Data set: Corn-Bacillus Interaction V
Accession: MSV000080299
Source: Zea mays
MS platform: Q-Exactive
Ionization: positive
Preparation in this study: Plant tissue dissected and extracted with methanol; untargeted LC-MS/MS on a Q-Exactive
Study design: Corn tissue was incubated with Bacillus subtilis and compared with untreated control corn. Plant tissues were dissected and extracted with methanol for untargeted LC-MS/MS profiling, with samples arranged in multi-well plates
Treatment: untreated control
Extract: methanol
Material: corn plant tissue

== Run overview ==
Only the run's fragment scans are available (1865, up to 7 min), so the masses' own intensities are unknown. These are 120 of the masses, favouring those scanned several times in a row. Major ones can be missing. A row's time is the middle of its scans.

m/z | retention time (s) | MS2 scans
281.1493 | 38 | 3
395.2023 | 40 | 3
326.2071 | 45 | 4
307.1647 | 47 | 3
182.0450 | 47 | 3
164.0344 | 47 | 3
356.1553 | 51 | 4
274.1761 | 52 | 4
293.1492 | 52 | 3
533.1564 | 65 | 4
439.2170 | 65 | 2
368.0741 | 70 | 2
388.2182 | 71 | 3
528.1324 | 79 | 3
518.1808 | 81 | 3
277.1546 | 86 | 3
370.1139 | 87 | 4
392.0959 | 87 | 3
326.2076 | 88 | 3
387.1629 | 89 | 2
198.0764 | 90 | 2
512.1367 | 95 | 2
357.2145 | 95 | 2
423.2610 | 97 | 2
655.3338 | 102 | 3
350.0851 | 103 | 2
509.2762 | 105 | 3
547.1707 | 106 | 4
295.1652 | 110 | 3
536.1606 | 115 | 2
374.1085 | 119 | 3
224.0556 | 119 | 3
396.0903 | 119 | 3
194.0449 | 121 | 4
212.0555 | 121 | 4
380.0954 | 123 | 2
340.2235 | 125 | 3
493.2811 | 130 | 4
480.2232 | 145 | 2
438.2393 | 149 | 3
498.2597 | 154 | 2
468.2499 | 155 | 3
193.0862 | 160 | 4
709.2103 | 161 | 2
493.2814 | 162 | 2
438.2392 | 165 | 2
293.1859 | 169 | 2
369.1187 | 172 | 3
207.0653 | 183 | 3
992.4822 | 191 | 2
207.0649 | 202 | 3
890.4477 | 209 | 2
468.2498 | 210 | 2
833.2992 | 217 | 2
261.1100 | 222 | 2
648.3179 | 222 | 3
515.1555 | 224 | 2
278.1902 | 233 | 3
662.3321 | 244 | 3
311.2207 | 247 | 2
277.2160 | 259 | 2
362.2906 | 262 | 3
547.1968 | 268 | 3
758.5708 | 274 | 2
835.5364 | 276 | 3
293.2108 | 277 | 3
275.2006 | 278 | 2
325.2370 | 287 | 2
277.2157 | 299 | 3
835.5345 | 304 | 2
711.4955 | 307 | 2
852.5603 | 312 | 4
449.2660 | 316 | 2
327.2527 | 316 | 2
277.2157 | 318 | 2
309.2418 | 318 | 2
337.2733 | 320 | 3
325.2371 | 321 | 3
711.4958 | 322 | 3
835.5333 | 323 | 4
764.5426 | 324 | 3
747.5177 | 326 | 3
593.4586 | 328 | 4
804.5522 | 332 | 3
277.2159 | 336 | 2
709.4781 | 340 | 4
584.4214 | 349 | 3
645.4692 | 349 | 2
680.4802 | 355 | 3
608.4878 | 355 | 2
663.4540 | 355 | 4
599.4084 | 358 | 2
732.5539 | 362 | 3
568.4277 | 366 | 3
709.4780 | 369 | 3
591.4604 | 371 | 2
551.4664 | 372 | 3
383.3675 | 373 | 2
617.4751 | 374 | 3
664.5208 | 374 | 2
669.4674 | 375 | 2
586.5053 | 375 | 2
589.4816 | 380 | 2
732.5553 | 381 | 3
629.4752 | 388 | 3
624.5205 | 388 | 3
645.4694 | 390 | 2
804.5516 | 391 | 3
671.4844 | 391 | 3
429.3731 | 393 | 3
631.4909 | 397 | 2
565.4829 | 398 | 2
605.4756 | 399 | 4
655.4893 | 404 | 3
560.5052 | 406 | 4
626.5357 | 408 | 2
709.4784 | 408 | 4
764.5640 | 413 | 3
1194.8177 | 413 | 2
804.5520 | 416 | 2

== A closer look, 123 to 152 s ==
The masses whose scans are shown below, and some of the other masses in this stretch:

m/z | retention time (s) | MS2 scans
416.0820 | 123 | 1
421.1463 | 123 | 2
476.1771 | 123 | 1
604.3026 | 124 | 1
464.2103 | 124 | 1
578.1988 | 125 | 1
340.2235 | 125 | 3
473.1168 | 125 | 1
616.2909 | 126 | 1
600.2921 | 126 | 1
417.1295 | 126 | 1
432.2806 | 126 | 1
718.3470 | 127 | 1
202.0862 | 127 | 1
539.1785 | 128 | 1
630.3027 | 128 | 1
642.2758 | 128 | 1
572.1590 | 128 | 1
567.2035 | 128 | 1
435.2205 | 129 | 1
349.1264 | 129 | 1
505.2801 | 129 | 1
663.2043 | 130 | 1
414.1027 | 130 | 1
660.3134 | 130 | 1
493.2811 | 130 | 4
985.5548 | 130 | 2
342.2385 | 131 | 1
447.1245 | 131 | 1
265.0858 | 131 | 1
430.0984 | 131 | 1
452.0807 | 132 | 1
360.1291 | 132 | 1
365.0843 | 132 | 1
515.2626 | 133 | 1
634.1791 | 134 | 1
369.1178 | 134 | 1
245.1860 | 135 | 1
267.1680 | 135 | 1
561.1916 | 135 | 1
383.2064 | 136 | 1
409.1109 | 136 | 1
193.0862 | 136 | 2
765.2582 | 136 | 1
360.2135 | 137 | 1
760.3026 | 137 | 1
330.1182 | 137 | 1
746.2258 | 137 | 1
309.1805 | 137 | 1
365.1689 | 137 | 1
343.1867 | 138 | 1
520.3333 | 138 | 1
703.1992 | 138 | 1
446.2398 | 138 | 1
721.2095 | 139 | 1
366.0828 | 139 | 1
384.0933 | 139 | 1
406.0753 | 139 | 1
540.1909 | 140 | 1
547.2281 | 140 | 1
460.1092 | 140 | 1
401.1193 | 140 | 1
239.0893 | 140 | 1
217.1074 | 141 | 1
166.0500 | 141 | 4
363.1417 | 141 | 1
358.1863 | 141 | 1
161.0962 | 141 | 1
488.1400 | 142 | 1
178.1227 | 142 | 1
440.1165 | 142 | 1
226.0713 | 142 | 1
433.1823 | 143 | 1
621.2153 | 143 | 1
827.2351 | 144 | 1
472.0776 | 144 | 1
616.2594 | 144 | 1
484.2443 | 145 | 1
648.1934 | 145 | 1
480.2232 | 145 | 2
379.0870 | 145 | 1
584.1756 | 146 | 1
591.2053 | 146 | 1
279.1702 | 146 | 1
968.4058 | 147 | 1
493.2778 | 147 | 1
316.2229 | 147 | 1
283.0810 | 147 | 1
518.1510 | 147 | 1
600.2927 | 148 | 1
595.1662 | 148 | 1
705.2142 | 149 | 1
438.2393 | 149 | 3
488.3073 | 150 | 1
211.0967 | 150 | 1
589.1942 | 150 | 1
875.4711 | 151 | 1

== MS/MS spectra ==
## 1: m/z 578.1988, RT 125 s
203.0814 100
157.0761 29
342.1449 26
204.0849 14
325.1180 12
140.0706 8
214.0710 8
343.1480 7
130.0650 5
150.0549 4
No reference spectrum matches. Formula candidates: C18H38N5O12P2+, score 0.10. Low-mass fragments fit 157.0761 C10H9N2+, 140.0706 C7H10NO2+.

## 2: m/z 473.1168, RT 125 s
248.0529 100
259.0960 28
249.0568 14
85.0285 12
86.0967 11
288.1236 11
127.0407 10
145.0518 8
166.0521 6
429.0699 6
Tentative composition C20H22N2NaO10+. Another ion of the same compound would help confirm this.
Peak formulas, by exact mass:
- 288.1236 = C16H18NO4+
- 259.0960 = C15H15O4+
- 248.0529 = C10H11NNaO5+
- 86.0967 = C5H12N+
- 85.0285 = C4H5O2+

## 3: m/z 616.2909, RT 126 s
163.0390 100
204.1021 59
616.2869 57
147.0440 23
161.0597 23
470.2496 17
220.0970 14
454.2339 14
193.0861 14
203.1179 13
Likely formula C31H41N3O10 ([M+H]+, ion C31H42N3O10+).
Peak formulas, by exact mass:
- 616.2869 = C31H42N3O10+ (precursor)
- 470.2496 = C22H36N3O8+
- 454.2339 = C25H32N3O5+
- 220.0970 = C12H14NO3+
- 204.1021 = C12H14NO2+
- 203.1179 = C12H15N2O+
- 193.0861 = C11H13O3+
- 163.0390 = C9H7O3+
- 161.0597 = C10H9O2+
- 147.0440 = C9H7O2+

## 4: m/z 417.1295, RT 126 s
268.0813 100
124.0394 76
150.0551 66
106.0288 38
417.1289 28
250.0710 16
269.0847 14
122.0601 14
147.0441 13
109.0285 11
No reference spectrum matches. Formula candidates: C20H21N2O8+, score 0.80. Top candidate: [M+H]+ of C20H20N2O8. If C20H21N2O8+: fragments: 268.0813 C12H14NO6+, 250.0710 C12H12NO5+, 150.0551 C8H8NO2+, 147.0441 C9H7O2+, 124.0394 C6H6NO2+, 122.0601 C7H8NO+, 109.0285 C6H5O2+, 106.0288 C6H4NO+.

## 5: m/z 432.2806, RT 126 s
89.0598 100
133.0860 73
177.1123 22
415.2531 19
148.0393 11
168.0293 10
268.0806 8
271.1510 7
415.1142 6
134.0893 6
[M+NH4]+ of C18H38O10, probably Nonaethylene glycol, OCCOCCOCCOCCOCCOCCOCCOCCOCCO. Class: Organooxygen compounds.
Peak formulas, by exact mass:
- 415.2531 = C18H39O10+ (loss of NH3)
- 177.1123 = C8H17O4+ (*CCOCCOCCOCCO)
- 168.0293 = C7H6NO4+
- 133.0860 = C6H13O3+ (*CCOCCOCCO)
- 89.0598 = C4H9O2+ (*CCOCCO)
Candidates for C18H38O10 [M+NH4]+, with the chance of each:
- Nonaethylene glycol, OCCOCCOCCOCCOCCOCCOCCOCCOCCO: 84%
- something else: 16%

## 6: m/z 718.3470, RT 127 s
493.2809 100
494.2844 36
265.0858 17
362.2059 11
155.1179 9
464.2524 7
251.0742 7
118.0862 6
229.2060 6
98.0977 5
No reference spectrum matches. No confident formula. Low-mass fragments fit 155.1179 C8H15N2O+, 118.0862 C5H12NO2+.

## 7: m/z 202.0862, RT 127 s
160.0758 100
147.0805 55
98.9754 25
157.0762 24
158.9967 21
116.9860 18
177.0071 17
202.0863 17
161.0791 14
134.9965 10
Tentative composition C12H12NO2+.
Peak formulas, by exact mass:
- 202.0863 = C12H12NO2+ (precursor)
- 160.0758 = C10H10NO+ (loss of C2H2O)
- 147.0805 = C10H11O+ (loss of C2HNO)
Candidates for C12H13NO3 [M+H-H2O]+, with the chance of each:
- methyl 3-hydroxy-3-(1H-indol-3-yl)propanoate, COC(=O)CC(O)c1c[nH]c2ccccc12: 15%
- something else: 85%

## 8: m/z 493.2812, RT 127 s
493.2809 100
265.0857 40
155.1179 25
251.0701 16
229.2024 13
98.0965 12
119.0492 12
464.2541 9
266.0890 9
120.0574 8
[M+H]+ of C28H36N4O4; a weak lead is O=C1C2c3cc(ccc3OC2c2ccc(O)cc2)C2CC(O)=NCCCN1CCCCNCCCN2 or something close to it.
Peak formulas, by exact mass:
- 493.2809 = C28H37N4O4+ (precursor)
- 464.2541 = C27H34N3O4+ (loss of CH3N)
- 265.0857 = C17H13O3+
- 251.0701 = C16H11O3+
- 229.2024 = C11H25N4O+
- 155.1179 = C8H15N2O+
- 120.0574 = C8H8O+•
- 119.0492 = C8H7O+
- 98.0965 = C6H12N+
Candidates for C28H36N4O4 [M+H]+, with the chance of each:
- O=C1C2c3cc(ccc3OC2c2ccc(O)cc2)C2CC(O)=NCCCN1CCCCNCCCN2: 35%
- O=C1CC2NCCCNCCCCN(CCCN1)C(=O)C=Cc1ccc(O)c(c1)Oc1ccc2cc1: 12%
- O=C1CC2NCCCNCCCCN(CCCN1)C(=O)C1c3c(cccc32)OC1c1ccc(O)cc1: 11%
- O=C1CC2NCCCCNCCCN(CCCN1)C(=O)C1c3cc2ccc3OC1c1ccc(O)cc1: 6%
- something else: 36%

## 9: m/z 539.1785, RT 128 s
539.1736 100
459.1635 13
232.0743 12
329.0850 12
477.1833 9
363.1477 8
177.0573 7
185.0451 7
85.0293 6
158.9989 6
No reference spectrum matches. No confident formula. Precursor loses C6H8O6 to 363.1477.

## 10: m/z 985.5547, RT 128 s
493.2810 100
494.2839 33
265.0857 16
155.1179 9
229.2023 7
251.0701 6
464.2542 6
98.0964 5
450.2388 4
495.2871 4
Appears at about the same time as scan 8, and together they fit one molecule, C28H36N4O4, as [M+H]+ there and [2M+H]+ here. That would make the ion C56H73N8O8+.
Peak formulas, by exact mass:
- 251.0701 = C16H11O3+
- 229.2023 = C11H25N4O+
- 155.1179 = C8H15N2O+
- 98.0964 = C6H12N+

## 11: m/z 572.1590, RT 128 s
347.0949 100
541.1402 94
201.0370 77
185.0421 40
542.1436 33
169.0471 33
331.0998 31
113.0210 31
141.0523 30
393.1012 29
Tentative composition C22H31NNaO15+.
Peak formulas, by exact mass:
- 541.1402 = C21H28NNaO14+•
- 347.0949 = C12H20NaO10+
- 331.0998 = C12H20NaO9+
- 201.0370 = C6H10NaO6+
- 185.0421 = C6H10NaO5+
- 169.0471 = C6H10NaO4+
- 141.0523 = C5H10NaO3+
- 113.0210 = C3H6NaO3+

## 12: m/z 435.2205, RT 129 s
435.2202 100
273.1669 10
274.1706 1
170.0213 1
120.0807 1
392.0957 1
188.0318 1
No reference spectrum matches. No confident formula. Precursor loses C6H10O5 to 273.1669. Low-mass fragments fit 120.0807 C8H10N+.

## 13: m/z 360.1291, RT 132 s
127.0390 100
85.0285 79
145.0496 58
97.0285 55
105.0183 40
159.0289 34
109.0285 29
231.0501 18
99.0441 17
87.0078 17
[M+NH4]+ of C15H18O9; probably O=C(O)CC(=O)OCC1OC(Oc2ccccc2)C(O)C(O)C1O or a near isomer.
Peak formulas, by exact mass:
- 231.0501 = C9H11O7+
- 159.0289 = C6H7O5+
- 145.0496 = C6H9O4+
- 127.0390 = C6H7O3+
- 109.0285 = C6H5O2+
- 105.0183 = C3H5O4+
- 99.0441 = C5H7O2+
- 97.0285 = C5H5O2+
- 87.0078 = C3H3O3+
- 85.0285 = C4H5O2+

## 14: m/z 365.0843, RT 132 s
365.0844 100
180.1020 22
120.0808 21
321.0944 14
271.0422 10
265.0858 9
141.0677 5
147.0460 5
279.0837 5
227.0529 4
Elutes with scan 13, and the two masses fit one molecule, C15H18O9, as [M+NH4]+ there and [M+Na]+ here. From this scan alone: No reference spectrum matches. No confident formula. Precursor loses CO2 to 321.0944, C3H2O3 to 279.0837. Low-mass fragments fit 120.0808 C8H10N+. Often a marker: 120.0808 (phenylalanine immonium); isomers are possible.

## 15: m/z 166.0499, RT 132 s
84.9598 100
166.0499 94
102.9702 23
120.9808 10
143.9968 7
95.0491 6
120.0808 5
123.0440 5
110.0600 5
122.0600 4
The ion is C8H8NO3+. Possibly formed in the source. Much of the strong signal is not assigned to this ion.

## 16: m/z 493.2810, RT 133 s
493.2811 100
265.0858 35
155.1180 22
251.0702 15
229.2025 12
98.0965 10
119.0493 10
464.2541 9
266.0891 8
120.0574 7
[M+H]+ of C28H36N4O4; a weak lead is O=C1C2c3cc(ccc3OC2c2ccc(O)cc2)C2CC(O)=NCCCN1CCCCNCCCN2 or something close to it.
Peak formulas, by exact mass:
- 493.2811 = C28H37N4O4+ (precursor)
- 464.2541 = C27H34N3O4+ (loss of CH3N)
- 265.0858 = C17H13O3+
- 251.0702 = C16H11O3+
- 229.2025 = C11H25N4O+
- 155.1180 = C8H15N2O+
- 120.0574 = C8H8O+•
- 119.0493 = C8H7O+
- 98.0965 = C6H12N+
Candidates for C28H36N4O4 [M+H]+, with the chance of each:
- O=C1C2c3cc(ccc3OC2c2ccc(O)cc2)C2CC(O)=NCCCN1CCCCNCCCN2: 35%
- O=C1CC2NCCCNCCCCN(CCCN1)C(=O)C=Cc1ccc(O)c(c1)Oc1ccc2cc1: 12%
- O=C1CC2NCCCNCCCCN(CCCN1)C(=O)C1c3c(cccc32)OC1c1ccc(O)cc1: 11%
- O=C1CC2NCCCCNCCCN(CCCN1)C(=O)C1c3cc2ccc3OC1c1ccc(O)cc1: 6%
- something else: 36%

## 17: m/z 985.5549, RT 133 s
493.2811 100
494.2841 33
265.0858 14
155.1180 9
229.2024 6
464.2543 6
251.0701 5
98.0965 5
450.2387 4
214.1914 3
Appears at about the same time as scan 8, and together they fit one molecule, C28H36N4O4, as [M+H]+ there and [2M+H]+ here. The ion is then C56H73N8O8+.
Peak formulas, by exact mass:
- 251.0701 = C16H11O3+
- 229.2024 = C11H25N4O+
- 155.1180 = C8H15N2O+
- 98.0965 = C6H12N+

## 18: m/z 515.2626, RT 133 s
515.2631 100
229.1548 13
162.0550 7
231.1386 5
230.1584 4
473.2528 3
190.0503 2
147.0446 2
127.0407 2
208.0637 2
Comes out with scan 8, and the two masses fit one molecule, C28H36N4O4, as [M+H]+ there and [M+Na]+ here. The ion is then C28H36N4NaO4+.
Peak formulas, by exact mass:
- 515.2631 = C28H36N4NaO4+ (precursor)
- 473.2528 = C26H34N4NaO3+ (loss of C2H2O)
- 231.1386 = C15H19O2+
- 229.1548 = C11H21N2O3+
- 208.0637 = C13H8N2O+•
- 190.0503 = C10H8NO3+
- 162.0550 = C9H8NO2+
- 147.0446 = C9H7O2+

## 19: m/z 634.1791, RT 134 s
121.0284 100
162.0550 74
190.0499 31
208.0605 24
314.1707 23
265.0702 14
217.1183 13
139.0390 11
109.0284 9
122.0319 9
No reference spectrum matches. No confident formula. Low-mass fragments fit 139.0390 C7H7O3+, 109.0284 C6H5O2+.

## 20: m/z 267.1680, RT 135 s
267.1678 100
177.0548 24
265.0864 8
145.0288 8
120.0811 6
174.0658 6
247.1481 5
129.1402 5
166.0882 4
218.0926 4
Tentative composition C12H24N2NaO3+. Another ion of the same compound would help confirm this.

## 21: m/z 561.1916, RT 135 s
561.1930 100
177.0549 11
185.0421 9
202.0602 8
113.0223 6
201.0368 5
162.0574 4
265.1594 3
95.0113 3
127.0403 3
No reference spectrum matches. No confident formula.

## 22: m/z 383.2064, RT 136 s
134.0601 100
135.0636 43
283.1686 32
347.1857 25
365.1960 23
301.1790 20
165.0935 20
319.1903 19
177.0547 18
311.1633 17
Likely formula C20H30O7 ([M+H]+, ion C20H31O7+).
Peak formulas, by exact mass:
- 365.1960 = C20H29O6+ (loss of H2O)
- 347.1857 = C20H27O5+ (loss of 2 H2O)
- 319.1903 = C19H27O4+ (loss of CH2O2 + H2O)
- 311.1633 = C20H23O3+
- 301.1790 = C19H25O3+
- 283.1686 = C19H23O2+
- 177.0547 = C10H9O3+

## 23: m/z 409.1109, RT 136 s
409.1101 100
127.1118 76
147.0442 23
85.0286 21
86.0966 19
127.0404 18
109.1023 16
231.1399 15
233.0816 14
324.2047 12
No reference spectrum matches. No confident formula. Low-mass fragments fit 127.1118 C8H15O+, 86.0966 C5H12N+, 85.0286 C4H5O2+. Often a marker: 86.0966 (leucine or isoleucine immonium); isomers are possible.

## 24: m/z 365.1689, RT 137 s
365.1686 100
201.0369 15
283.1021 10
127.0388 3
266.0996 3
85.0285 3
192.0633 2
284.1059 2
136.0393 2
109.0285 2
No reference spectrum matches. No confident formula. Low-mass fragments fit 109.0285 C6H5O2+, 85.0285 C4H5O2+.

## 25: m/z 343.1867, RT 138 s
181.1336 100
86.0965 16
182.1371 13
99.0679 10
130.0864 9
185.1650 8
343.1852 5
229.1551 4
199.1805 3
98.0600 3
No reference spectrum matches. Formula candidates: C16H27N2O6+, score 0.31. Precursor loses C6H10O5 to 181.1336. Low-mass fragments fit 130.0864 C6H12NO2+, 86.0965 C5H12N+. Often a marker: 86.0965 (leucine or isoleucine immonium); isomers are possible.

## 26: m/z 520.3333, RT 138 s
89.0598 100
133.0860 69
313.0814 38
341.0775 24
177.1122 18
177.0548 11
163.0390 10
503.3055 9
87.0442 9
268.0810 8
[M+NH4]+ of C22H46O12, probably undecaethylene glycol, OCCOCCOCCOCCOCCOCCOCCOCCOCCOCCOCCO.
Peak formulas, by exact mass:
- 503.3055 = C22H47O12+ (loss of NH3)
- 177.1122 = C8H17O4+ (*CCOCCOCCOCCO)
- 177.0548 = C10H9O3+
- 163.0390 = C9H7O3+
- 133.0860 = C6H13O3+ (*CCOCCOCCO)
- 89.0598 = C4H9O2+ (*CCOCCO)
- 87.0442 = C4H7O2+
Candidates for C22H46O12 [M+NH4]+, with the chance of each:
- undecaethylene glycol, OCCOCCOCCOCCOCCOCCOCCOCCOCCOCCOCCO: 89%
- something else: 11%

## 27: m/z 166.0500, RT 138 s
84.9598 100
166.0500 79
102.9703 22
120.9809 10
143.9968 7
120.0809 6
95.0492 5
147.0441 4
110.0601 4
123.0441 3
Reads as calcium adduct ion (CaC2H12N3O3+).

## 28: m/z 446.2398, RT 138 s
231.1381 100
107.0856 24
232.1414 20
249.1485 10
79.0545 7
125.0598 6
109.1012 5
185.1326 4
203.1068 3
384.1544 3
Likely formula C21H32O9 ([M+NH4]+, ion C21H36NO9+).
Peak formulas, by exact mass:
- 249.1485 = C15H21O3+
- 231.1381 = C15H19O2+
- 185.1326 = C14H17+
- 125.0598 = C7H9O2+
- 109.1012 = C8H13+
- 107.0856 = C8H11+
- 79.0545 = C6H7+

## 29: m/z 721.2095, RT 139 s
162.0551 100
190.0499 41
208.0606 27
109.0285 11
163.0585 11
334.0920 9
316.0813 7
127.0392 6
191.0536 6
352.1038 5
Tentative composition C32H42KO16+. Another ion of the same compound would help confirm this. Much of the strong signal is not assigned to this ion.

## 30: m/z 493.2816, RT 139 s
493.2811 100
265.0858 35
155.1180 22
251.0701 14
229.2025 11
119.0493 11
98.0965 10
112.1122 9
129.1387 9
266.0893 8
Likely formula C28H36N4O4 ([M+H]+, ion C28H37N4O4+).
Peak formulas, by exact mass:
- 493.2811 = C28H37N4O4+ (precursor)
- 265.0858 = C17H13O3+
- 251.0701 = C16H11O3+
- 229.2025 = C11H25N4O+
- 155.1180 = C8H15N2O+
- 129.1387 = C7H17N2+
- 119.0493 = C8H7O+
- 112.1122 = C7H14N+
- 98.0965 = C6H12N+
Candidates for C28H36N4O4 [M+H]+, with the chance of each:
- O=C1C2c3cc(ccc3OC2c2ccc(O)cc2)C2CC(O)=NCCCN1CCCCNCCCN2: 27%
- O=C1CC2NCCCNCCCCN(CCCN1)C(=O)C=Cc1ccc(O)c(c1)Oc1ccc2cc1: 15%
- O=C1CC2NCCCNCCCCN(CCCN1)C(=O)C1c3c(cccc32)OC1c1ccc(O)cc1: 14%
- something else: 44%

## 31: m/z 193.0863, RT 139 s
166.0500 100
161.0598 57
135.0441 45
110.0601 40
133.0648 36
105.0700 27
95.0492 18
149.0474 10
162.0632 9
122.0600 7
The ion is C11H13O3+. Class: Phenols.
Peak formulas, by exact mass:
- 161.0598 = C10H9O2+ (loss of CH4O)
- 135.0441 = C8H7O2+ (loss of C3H6O)
- 133.0648 = C9H9O+ (loss of C2H4O2)
- 105.0700 = C8H9+ (loss of C3H4O3)
- 95.0492 = C6H7O+ (loss of C5H6O2)

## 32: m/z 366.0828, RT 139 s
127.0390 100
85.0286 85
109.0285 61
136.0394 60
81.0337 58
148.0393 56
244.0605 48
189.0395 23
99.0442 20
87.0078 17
Tentative composition C16H16NO9+. Another ion of the same compound would help confirm this.
Peak formulas, by exact mass:
- 244.0605 = C13H10NO4+
- 189.0395 = C7H9O6+
- 148.0393 = C8H6NO2+
- 136.0394 = C7H6NO2+
- 127.0390 = C6H7O3+
- 109.0285 = C6H5O2+
- 99.0442 = C5H7O2+
- 87.0078 = C3H3O3+
- 85.0286 = C4H5O2+
- 81.0337 = C5H5O+

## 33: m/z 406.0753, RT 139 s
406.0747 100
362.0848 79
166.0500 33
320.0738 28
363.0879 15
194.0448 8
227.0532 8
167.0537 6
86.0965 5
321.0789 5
Likely formula C16H17NO10 ([M+Na]+, ion C16H17NNaO10+). Another ion of the same compound would help confirm this.
Peak formulas, by exact mass:
- 406.0747 = C16H17NNaO10+ (precursor)
- 362.0848 = C15H17NNaO8+ (loss of CO2)
- 320.0738 = C13H15NNaO7+ (loss of C3H2O3)
- 227.0532 = C8H12NaO6+
- 194.0448 = C9H8NO4+
- 166.0500 = C8H8NO3+
- 86.0965 = C5H12N+

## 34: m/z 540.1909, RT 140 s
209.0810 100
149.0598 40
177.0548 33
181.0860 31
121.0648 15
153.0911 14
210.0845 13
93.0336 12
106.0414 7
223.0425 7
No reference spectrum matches. No confident formula. Low-mass fragments fit 121.0648 C8H9O+, 93.0336 C6H5O+.

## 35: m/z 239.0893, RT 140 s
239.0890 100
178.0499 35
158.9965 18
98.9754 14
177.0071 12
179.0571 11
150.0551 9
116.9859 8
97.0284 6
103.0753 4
The ion is C10H16NaO5+. Another ion of the same compound would help confirm this.

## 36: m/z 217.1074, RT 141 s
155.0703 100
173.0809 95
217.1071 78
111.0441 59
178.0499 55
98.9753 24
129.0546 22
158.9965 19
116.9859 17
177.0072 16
Tentative composition C10H17O5+.
Peak formulas, by exact mass:
- 217.1071 = C10H17O5+ (precursor)
- 173.0809 = C8H13O4+ (loss of C2H4O)
- 155.0703 = C8H11O3+ (loss of C2H6O2)
- 129.0546 = C6H9O3+ (loss of C4H8O2)
- 111.0441 = C6H7O2+

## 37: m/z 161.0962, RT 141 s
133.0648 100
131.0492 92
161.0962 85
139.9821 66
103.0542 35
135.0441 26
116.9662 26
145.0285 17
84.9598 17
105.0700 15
Likely formula C11H12O ([M+H]+, ion C11H13O+).
Peak formulas, by exact mass:
- 161.0962 = C11H13O+ (precursor)
- 133.0648 = C9H9O+ (loss of C2H4)
- 131.0492 = C9H7O+ (loss of C2H6)
- 105.0700 = C8H9+ (loss of C3H4O)
- 103.0542 = C8H7+ (loss of C3H6O)

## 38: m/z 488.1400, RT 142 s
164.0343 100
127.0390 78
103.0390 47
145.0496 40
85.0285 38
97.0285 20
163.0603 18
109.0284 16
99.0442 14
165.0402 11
Likely formula C20H25NO13 ([M+H]+, ion C20H26NO13+).
Peak formulas, by exact mass:
- 164.0343 = C8H6NO3+
- 163.0603 = C6H11O5+
- 145.0496 = C6H9O4+
- 127.0390 = C6H7O3+
- 109.0284 = C6H5O2+
- 103.0390 = C4H7O3+
- 99.0442 = C5H7O2+
- 97.0285 = C5H5O2+
- 85.0285 = C4H5O2+

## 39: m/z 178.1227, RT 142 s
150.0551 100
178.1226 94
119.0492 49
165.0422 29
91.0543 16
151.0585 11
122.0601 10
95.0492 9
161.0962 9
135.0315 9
Comes out with scan 37, and together they fit one molecule, C11H12O, as [M+H]+ there and [M+NH4]+ here. That would make the ion C11H16NO+.

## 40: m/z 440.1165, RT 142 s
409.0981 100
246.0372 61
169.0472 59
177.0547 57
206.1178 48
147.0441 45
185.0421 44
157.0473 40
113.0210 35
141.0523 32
Likely formula C17H23NO11 ([M+Na]+, ion C17H23NNaO11+).
Peak formulas, by exact mass:
- 409.0981 = C16H20NNaO10+•
- 246.0372 = C10H9NNaO5+
- 206.1178 = C12H16NO2+
- 185.0421 = C6H10NaO5+
- 177.0547 = C10H9O3+
- 169.0472 = C6H10NaO4+
- 157.0473 = C5H10NaO4+
- 147.0441 = C9H7O2+
- 141.0523 = C5H10NaO3+
- 113.0210 = C3H6NaO3+

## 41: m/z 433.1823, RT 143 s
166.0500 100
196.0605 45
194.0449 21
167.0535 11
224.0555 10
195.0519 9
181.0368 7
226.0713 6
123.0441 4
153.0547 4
Likely formula C18H25NO10 ([M+NH4]+, ion C18H29N2O10+).
Peak formulas, by exact mass:
- 226.0713 = C10H12NO5+
- 224.0555 = C10H10NO5+
- 196.0605 = C9H10NO4+
- 194.0449 = C9H8NO4+
- 166.0500 = C8H8NO3+
- 123.0441 = C7H7O2+

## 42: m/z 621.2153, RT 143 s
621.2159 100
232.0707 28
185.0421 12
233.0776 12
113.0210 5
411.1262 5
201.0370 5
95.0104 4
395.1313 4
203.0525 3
[M+Na]+ of C28H38O14; a weak lead is COc1cc(C(O)C(COC2OC(CO)C(O)C(O)C2O)Oc2c(OC)cc(C=CCO)cc2OC)cc(OC)c1O or something close to it.
Peak formulas, by exact mass:
- 621.2159 = C28H38NaO14+ (precursor)
- 411.1262 = C17H24NaO10+
- 395.1313 = C17H24NaO9+
- 233.0776 = C11H14NaO4+
- 232.0707 = C11H13NaO4+•
- 203.0525 = C6H12NaO6+
- 201.0370 = C6H10NaO6+
- 185.0421 = C6H10NaO5+
- 113.0210 = C3H6NaO3+
- 95.0104 = C3H4NaO2+
Candidates for C28H38O14 [M+Na]+, with the chance of each:
- COc1cc(C(O)C(COC2OC(CO)C(O)C(O)C2O)Oc2c(OC)cc(C=CCO)cc2OC)cc(OC)c1O: 12%
- something else: 88%

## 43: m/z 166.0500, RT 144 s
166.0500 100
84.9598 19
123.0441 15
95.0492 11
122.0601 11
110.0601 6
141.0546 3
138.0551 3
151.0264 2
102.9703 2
The ion is C8H8NO3+. Possibly formed in the source.
Peak formulas, by exact mass:
- 166.0500 = C8H8NO3+ (precursor)
- 151.0264 = C7H5NO3+•
- 138.0551 = C7H8NO2+ (loss of CO)
- 123.0441 = C7H7O2+ (loss of HNCO)
- 122.0601 = C7H8NO+ (loss of CO2)
- 110.0601 = C6H8NO+ (loss of C2O2)
- 95.0492 = C6H7O+ (loss of C2HNO2)

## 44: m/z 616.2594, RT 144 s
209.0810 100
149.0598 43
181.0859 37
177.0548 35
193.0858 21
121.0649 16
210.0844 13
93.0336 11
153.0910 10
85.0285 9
Comes out with scan 42, and the two masses fit one molecule, C28H38O14, as [M+Na]+ there and [M+NH4]+ here. [M+NH4]+ of C28H38O14; a weak lead is COc1cc(C(O)C(COC2OC(CO)C(O)C(O)C2O)Oc2c(OC)cc(C=CCO)cc2OC)cc(OC)c1O or something close to it.
Peak formulas, by exact mass:
- 209.0810 = C11H13O4+
- 193.0858 = C11H13O3+
- 181.0859 = C10H13O3+
- 177.0548 = C10H9O3+
- 153.0910 = C9H13O2+
- 149.0598 = C9H9O2+
- 121.0649 = C8H9O+
- 93.0336 = C6H5O+
- 85.0285 = C4H5O2+
Candidates for C28H38O14 [M+NH4]+, with the chance of each:
- COc1cc(C(O)C(COC2OC(CO)C(O)C(O)C2O)Oc2c(OC)cc(C=CCO)cc2OC)cc(OC)c1O: 7%
- COc1cc(C=CCO)cc(OC)c1OC(CO)C(O)c1cc(OC)c(OC2OC(CO)C(O)C(O)C2O)c(OC)c1: 4%
- COc1cc(C(O)C(COC2C(O)OC(CO)C(O)C2O)Oc2c(OC)cc(C=CCO)cc2OC)cc(OC)c1O: 3%
- something else: 86%

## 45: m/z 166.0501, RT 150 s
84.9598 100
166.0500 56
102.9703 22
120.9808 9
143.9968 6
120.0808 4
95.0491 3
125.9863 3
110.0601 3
Reads as calcium adduct ion (CaC2H12N3O3+).

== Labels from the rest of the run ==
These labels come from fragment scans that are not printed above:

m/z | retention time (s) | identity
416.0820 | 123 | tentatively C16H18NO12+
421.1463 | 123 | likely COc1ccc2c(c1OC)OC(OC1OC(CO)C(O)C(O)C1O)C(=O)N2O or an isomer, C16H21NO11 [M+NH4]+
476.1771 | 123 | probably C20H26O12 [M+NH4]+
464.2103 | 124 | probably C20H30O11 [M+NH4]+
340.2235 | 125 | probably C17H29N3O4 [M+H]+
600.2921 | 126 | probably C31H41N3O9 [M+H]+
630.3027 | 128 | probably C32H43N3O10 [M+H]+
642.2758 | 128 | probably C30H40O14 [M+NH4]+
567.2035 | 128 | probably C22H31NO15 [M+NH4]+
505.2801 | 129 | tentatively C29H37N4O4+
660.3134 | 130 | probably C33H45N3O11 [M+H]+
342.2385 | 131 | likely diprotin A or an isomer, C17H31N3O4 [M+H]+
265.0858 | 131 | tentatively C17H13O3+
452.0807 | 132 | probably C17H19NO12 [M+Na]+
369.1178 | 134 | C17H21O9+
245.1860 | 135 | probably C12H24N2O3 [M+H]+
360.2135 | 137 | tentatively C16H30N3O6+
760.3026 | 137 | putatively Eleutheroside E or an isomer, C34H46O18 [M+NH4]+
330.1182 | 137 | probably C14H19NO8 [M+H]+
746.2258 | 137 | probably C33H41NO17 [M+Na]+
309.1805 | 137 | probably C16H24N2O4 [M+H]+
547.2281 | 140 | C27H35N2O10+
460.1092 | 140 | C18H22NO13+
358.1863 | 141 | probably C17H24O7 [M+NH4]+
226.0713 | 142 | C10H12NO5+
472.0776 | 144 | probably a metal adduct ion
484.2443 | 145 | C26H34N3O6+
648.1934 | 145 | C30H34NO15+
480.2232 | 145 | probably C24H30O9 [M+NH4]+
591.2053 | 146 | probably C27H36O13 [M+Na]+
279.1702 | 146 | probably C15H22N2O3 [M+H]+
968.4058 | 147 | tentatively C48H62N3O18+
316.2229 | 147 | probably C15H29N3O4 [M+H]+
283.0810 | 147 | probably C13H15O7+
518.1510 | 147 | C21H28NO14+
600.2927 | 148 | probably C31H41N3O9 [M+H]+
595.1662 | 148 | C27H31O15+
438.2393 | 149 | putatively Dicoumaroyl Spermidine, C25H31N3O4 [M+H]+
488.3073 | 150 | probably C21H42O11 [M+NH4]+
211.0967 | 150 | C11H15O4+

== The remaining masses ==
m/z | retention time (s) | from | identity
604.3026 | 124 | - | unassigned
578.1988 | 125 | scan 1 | unassigned
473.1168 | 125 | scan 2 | tentatively C20H22N2NaO10+
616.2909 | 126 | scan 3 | probably C31H41N3O10 [M+H]+
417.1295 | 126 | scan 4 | unassigned
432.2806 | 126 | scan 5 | likely Nonaethylene glycol, C18H38O10 [M+NH4]+, usually a lab contaminant
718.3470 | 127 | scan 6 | unassigned
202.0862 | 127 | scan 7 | tentatively C12H12NO2+
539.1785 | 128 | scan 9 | unassigned
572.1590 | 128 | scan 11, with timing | probably [M+Na]+ of the molecule that gives 567.2035 (C22H31NO15)
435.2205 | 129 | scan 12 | unassigned
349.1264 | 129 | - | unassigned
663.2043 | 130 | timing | probably [M+K]+ of the molecule that gives 642.2758 (C30H40O14)
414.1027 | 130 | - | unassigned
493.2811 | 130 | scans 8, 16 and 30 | tentatively O=C1C2c3cc(ccc3OC2c2ccc(O)cc2)C2CC(O)=NCCCN1CCCCNCCCN2 or an isomer, C28H36N4O4 [M+H]+
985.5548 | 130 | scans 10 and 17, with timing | probably [2M+H]+ of the molecule that gives 493.2811 (C28H36N4O4)
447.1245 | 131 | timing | probably [M+NH4]+ of the molecule that gives 452.0807 (C17H19NO12)
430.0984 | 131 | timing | probably [M+H]+ of the molecule that gives 452.0807 (C17H19NO12)
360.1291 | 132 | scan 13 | likely O=C(O)CC(=O)OCC1OC(Oc2ccccc2)C(O)C(O)C1O or an isomer, C15H18O9 [M+NH4]+
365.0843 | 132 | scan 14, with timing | probably [M+Na]+ of the molecule that gives 360.1291 (likely O=C(O)CC(=O)OCC1OC(Oc2ccccc2)C(O)C(O)C1O or an isomer)
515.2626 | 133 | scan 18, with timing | probably [M+Na]+ of the molecule that gives 493.2811 (C28H36N4O4)
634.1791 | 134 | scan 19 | unassigned
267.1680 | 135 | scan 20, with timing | probably [M+Na]+ of the molecule that gives 245.1860 (C12H24N2O3)
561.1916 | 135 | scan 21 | unassigned
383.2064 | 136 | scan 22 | probably C20H30O7 [M+H]+
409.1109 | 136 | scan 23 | unassigned
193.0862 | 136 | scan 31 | C11H13O3+
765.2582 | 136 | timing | probably [M+Na]+ of the molecule that gives 760.3026 (putatively Eleutheroside E or an isomer)
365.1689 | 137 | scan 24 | unassigned
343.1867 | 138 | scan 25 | unassigned
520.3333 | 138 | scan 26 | likely undecaethylene glycol, C22H46O12 [M+NH4]+, usually a lab contaminant
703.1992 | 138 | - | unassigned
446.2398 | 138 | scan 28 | probably C21H32O9 [M+NH4]+
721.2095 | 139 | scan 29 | tentatively C32H42KO16+ (the spectrum may be mixed)
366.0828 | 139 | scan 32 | tentatively C16H16NO9+
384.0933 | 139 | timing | probably [M+H]+ of the molecule that gives 406.0753 (C16H17NO10)
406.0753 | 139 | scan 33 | probably C16H17NO10 [M+Na]+
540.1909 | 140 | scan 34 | unassigned
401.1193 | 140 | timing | probably [M+NH4]+ of the molecule that gives 406.0753 (C16H17NO10)
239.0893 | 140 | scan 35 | probably C10H16NaO5+
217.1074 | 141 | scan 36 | tentatively C10H17O5+
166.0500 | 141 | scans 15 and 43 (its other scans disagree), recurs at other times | probably C8H8NO3+ (the spectrum may be mixed) (perhaps background, or a peak's tail)
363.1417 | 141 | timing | probably [M+Na]+ of the molecule that gives 358.1863 (C17H24O7)
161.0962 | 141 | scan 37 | probably C11H12O [M+H]+
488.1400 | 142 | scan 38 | probably C20H25NO13 [M+H]+
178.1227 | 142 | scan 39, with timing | probably [M+NH4]+ of the molecule that gives 161.0962 (C11H12O)
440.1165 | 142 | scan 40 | probably C17H23NO11 [M+Na]+
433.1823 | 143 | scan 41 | probably C18H25NO10 [M+NH4]+
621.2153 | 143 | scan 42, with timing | probably [M+Na]+ of the molecule that gives 616.2594 (C28H38O14)
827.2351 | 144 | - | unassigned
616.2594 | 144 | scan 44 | tentatively COc1cc(C(O)C(COC2OC(CO)C(O)C(O)C2O)Oc2c(OC)cc(C=CCO)cc2OC)cc(OC)c1O or an isomer, C28H38O14 [M+NH4]+
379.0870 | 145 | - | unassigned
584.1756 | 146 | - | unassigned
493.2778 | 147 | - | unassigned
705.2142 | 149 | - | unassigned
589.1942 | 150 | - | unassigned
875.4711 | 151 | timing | probably [2M+H]+ of the molecule that gives 438.2393 (putatively Dicoumaroyl Spermidine)

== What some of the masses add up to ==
- At 128 s, 2 masses probably come from one molecule, C30H40O14: 642.2758 [M+NH4]+ and 663.2043 [M+K]+.
- At 128 s, 2 masses probably come from one molecule, C22H31NO15: 567.2035 [M+NH4]+ and 572.1590 [M+Na]+.
- At 130 s, 3 masses probably come from one molecule, tentatively O=C1C2c3cc(ccc3OC2c2ccc(O)cc2)C2CC(O)=NCCCN1CCCCNCCCN2 or an isomer (C28H36N4O4): 493.2811 [M+H]+, 515.2626 [M+Na]+ and 985.5548 [2M+H]+.
- At 132 s, 3 masses probably come from one molecule, C17H19NO12: 452.0807 [M+Na]+, 430.0984 [M+H]+ and 447.1245 [M+NH4]+.
- At 132 s, 2 masses probably come from one molecule, likely O=C(O)CC(=O)OCC1OC(Oc2ccccc2)C(O)C(O)C1O or an isomer (C15H18O9): 360.1291 [M+NH4]+ and 365.0843 [M+Na]+.
- At 135 s, 2 masses probably come from one molecule, C12H24N2O3: 245.1860 [M+H]+ and 267.1680 [M+Na]+.
- At 137 s, 2 masses probably come from one molecule, putatively Eleutheroside E or an isomer (C34H46O18): 760.3026 [M+NH4]+ and 765.2582 [M+Na]+.
- At 139 s, 3 masses probably come from one molecule, C16H17NO10: 406.0753 [M+Na]+, 384.0933 [M+H]+ and 401.1193 [M+NH4]+.
- At 141 s, 2 masses probably come from one molecule, C17H24O7: 358.1863 [M+NH4]+ and 363.1417 [M+Na]+.
- At 141 s, 2 masses probably come from one molecule, C11H12O: 161.0962 [M+H]+ and 178.1227 [M+NH4]+.
- At 144 s, 2 masses probably come from one molecule, tentatively COc1cc(C(O)C(COC2OC(CO)C(O)C(O)C2O)Oc2c(OC)cc(C=CCO)cc2OC)cc(OC)c1O or an isomer (C28H38O14): 616.2594 [M+NH4]+ and 621.2153 [M+Na]+.
- At 149 s, 2 masses probably come from one molecule, putatively Dicoumaroyl Spermidine (C25H31N3O4): 438.2393 [M+H]+ and 875.4711 [2M+H]+.